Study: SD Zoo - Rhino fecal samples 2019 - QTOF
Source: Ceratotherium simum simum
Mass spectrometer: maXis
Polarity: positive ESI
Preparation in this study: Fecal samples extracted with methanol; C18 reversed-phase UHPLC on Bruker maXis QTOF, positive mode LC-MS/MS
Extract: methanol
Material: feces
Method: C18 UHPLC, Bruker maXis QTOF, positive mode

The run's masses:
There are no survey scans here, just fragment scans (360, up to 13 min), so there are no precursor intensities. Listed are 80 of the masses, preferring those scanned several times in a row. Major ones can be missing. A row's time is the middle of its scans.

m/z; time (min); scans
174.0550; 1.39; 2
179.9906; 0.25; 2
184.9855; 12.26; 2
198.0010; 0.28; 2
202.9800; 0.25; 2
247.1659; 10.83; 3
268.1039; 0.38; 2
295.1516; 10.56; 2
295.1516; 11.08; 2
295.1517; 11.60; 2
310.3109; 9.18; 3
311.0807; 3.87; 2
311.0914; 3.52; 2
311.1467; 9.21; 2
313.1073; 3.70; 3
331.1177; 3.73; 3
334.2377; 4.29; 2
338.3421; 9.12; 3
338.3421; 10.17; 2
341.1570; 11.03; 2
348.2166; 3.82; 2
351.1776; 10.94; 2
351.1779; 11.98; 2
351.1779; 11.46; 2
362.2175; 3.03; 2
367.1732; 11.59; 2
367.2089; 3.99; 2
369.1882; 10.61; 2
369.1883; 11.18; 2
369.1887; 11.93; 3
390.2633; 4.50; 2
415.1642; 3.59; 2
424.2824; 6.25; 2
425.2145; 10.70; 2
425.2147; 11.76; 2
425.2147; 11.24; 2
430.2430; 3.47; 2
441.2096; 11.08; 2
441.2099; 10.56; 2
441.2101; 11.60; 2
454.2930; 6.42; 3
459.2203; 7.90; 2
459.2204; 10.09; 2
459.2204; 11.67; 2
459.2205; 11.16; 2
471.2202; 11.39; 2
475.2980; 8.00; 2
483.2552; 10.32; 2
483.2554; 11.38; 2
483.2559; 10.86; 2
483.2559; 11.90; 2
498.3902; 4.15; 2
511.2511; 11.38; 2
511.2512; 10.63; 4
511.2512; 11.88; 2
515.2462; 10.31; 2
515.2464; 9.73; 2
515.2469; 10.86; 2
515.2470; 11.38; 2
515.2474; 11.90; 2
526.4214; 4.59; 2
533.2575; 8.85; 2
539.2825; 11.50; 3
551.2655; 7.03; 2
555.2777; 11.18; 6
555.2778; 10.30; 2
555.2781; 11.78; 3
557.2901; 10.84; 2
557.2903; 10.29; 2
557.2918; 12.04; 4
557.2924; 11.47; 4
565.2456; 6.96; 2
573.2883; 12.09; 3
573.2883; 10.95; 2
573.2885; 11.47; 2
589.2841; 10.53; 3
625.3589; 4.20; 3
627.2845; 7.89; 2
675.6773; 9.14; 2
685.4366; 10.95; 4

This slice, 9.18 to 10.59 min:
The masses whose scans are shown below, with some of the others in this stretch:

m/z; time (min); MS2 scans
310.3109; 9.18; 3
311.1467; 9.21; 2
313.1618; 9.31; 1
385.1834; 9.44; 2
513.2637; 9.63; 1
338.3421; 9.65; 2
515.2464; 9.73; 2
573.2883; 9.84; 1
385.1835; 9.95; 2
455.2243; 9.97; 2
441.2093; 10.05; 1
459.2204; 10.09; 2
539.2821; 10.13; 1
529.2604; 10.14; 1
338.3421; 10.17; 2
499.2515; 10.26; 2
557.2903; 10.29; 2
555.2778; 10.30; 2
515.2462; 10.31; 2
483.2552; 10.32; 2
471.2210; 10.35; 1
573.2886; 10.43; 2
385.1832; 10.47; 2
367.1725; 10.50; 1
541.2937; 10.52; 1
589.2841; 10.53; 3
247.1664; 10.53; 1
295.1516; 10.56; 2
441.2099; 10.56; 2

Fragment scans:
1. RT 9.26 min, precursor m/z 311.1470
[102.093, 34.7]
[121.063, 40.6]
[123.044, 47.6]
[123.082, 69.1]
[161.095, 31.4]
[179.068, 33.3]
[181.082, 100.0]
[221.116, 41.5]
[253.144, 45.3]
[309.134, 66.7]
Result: Best ion formula, uncertain: C14H24NaO6+. A better scan would help confirm this. (p = 0.78).
Peak formulas, by exact mass: 253.144 = C14H21O4+; 161.095 = C9H14NaO+; 123.082 = C8H11O+

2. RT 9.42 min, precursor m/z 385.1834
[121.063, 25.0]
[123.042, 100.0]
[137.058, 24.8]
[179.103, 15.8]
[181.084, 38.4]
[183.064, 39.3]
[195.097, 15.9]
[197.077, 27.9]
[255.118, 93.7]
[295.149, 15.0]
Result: Best ion formula, uncertain: C17H30NaO8+. (p = 0.60)

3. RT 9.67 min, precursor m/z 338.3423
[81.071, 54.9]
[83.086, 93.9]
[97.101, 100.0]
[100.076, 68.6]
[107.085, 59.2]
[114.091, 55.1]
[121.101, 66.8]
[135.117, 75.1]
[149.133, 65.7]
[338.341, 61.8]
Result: Ion C22H44NO+, likely [M+H]+ of C22H43NO; structure open. (p = 0.95). Likely class: Fatty Acyls.
Peak formulas, by exact mass: 338.341 = C22H44NO+ (precursor); 149.133 = C11H17+; 135.117 = C10H15+; 121.101 = C9H13+; 114.091 = C6H12NO+; 107.085 = C8H11+; 100.076 = C5H10NO+; 97.101 = C7H13+; 83.086 = C6H11+; 81.071 = C6H9+

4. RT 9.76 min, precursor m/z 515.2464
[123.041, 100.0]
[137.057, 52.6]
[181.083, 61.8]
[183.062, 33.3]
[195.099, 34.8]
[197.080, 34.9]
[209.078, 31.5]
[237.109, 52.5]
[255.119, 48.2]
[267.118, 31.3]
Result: Ion C23H40NaO11+, likely [M+Na]+ of C23H40O11; structure open. A better scan would help confirm this. (p = 0.70)

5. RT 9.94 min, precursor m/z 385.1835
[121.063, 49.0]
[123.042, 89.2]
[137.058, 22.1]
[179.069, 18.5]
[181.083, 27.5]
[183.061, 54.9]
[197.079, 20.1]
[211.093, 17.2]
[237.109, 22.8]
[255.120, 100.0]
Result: Best ion formula, uncertain: C17H30NaO8+. (p = 0.60).
Peak formulas, by exact mass: 211.093 = C9H16NaO4+

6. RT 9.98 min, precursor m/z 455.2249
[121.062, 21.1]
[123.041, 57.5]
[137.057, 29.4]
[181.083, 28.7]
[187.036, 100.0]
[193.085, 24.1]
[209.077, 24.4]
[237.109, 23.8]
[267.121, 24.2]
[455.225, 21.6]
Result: Ion C21H36NaO9+, likely [M+Na]+ of C21H36O9; structure open. (p = 0.80)

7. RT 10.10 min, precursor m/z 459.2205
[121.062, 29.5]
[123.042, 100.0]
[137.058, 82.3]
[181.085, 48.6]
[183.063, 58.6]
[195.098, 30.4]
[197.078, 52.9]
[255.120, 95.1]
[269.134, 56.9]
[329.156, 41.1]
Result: Best ion formula, uncertain: C20H36NaO10+. This ion alone may not settle the call. (p = 0.85).
Peak formulas, by exact mass: 329.156 = C14H26NaO7+; 269.134 = C12H22NaO5+

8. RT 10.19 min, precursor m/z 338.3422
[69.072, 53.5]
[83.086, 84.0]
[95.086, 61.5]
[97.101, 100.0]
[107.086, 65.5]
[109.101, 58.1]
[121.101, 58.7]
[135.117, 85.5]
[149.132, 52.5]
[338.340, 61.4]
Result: Ion C22H44NO+, likely [M+H]+ of C22H43NO; structure open. (p = 0.94). Likely class: Fatty Acyls.
Peak formulas, by exact mass: 338.340 = C22H44NO+ (precursor); 149.132 = C11H17+; 135.117 = C10H15+; 121.101 = C9H13+; 109.101 = C8H13+; 107.086 = C8H11+; 97.101 = C7H13+; 95.086 = C7H11+; 83.086 = C6H11+

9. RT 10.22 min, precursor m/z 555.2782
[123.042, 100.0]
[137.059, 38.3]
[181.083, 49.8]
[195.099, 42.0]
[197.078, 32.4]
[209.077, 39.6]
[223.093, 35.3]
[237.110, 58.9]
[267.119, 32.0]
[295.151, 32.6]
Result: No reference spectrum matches. Ranked ion formulas (unconfirmed): C26H44NaO11+, score 0.13.

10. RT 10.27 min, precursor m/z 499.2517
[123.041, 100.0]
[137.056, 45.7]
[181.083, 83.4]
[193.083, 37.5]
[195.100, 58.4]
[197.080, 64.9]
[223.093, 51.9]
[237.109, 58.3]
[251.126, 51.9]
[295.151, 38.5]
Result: Best ion formula, uncertain: C23H40NaO10+. (p = 0.52).
Peak formulas, by exact mass: 251.126 = C12H20NaO4+

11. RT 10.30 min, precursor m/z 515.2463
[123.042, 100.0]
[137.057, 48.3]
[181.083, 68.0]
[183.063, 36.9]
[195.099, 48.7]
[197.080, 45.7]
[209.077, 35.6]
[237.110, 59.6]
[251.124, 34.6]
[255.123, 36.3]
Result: Best ion formula, uncertain: C23H40NaO11+. A better scan would help confirm this. (p = 0.65).
Peak formulas, by exact mass: 251.124 = C12H20NaO4+

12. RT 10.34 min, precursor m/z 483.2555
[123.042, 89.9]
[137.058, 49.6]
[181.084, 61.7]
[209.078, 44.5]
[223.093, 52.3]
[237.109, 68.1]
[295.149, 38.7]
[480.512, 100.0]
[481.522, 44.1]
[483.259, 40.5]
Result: Best ion formula, uncertain: C23H40NaO9+. A better scan would help confirm this. (p = 0.72)

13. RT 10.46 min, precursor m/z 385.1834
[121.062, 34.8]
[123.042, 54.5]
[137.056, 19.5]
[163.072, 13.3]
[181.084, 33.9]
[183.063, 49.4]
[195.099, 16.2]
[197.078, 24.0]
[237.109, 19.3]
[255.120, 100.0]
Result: Best ion formula, uncertain: C17H30NaO8+. (p = 0.60)

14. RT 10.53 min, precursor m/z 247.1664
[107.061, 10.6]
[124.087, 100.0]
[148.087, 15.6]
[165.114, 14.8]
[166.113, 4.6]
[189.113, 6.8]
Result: Best ion formula, uncertain: C12H19N6+. (p = 0.74).
Peak formulas, by exact mass: 189.113 = C10H13N4+; 165.114 = C8H13N4+; 148.087 = C8H10N3+; 124.087 = C6H10N3+; 107.061 = C6H7N2+

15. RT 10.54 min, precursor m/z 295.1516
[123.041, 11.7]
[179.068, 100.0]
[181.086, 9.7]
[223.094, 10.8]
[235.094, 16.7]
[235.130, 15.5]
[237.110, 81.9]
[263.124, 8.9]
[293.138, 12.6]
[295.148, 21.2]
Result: Best ion formula, uncertain: C14H24NaO5+. (p = 0.80).
Peak formulas, by exact mass: 263.124 = C13H20NaO4+; 235.094 = C11H16NaO4+
Chance of each structure for C14H24O5 [M+Na]+: 1,2-bis[(4S)-2,2-dimethyl-1,3-dioxolan-4-yl]but-3-en-2-ol, C=CC(O)(CC1COC(C)(C)O1)C1COC(C)(C)O1 16%; something else 84%

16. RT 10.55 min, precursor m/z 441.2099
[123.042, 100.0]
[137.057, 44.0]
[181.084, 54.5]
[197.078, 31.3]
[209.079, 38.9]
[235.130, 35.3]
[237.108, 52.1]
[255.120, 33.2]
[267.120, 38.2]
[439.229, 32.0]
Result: Ion C20H34NaO9+, likely [M+Na]+ of C20H34O9; structure open. A better scan would help confirm this. (p = 0.73)

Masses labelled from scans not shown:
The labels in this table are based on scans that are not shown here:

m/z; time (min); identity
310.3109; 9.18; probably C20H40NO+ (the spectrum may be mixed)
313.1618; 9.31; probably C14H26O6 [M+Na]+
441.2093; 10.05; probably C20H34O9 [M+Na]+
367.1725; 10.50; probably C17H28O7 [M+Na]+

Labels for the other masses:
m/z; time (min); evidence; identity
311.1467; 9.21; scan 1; tentatively C14H24NaO6+
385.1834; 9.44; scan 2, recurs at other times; tentatively C17H30NaO8+ (perhaps background, or a peak's tail)
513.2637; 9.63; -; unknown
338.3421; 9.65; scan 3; probably C22H43NO [M+H]+
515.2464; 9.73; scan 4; probably C23H40O11 [M+Na]+
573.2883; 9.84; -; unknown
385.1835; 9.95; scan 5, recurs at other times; tentatively C17H30NaO8+ (perhaps background, or a peak's tail)
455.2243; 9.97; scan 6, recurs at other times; probably C21H36O9 [M+Na]+ (perhaps background, or a peak's tail)
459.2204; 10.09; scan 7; tentatively C20H36NaO10+
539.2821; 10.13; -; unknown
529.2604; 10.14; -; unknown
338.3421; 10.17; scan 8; probably C22H43NO [M+H]+
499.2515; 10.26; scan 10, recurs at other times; tentatively C23H40NaO10+ (perhaps background, or a peak's tail)
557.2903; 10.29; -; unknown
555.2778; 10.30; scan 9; unknown
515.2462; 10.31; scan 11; tentatively C23H40NaO11+
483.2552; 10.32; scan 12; tentatively C23H40NaO9+
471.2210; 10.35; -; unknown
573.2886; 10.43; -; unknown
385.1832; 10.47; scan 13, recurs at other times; tentatively C17H30NaO8+ (perhaps background, or a peak's tail)
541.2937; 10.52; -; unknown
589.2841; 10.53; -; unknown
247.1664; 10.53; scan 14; tentatively C12H19N6+
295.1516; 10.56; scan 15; tentatively C14H24NaO5+
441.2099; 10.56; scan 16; probably C20H34O9 [M+Na]+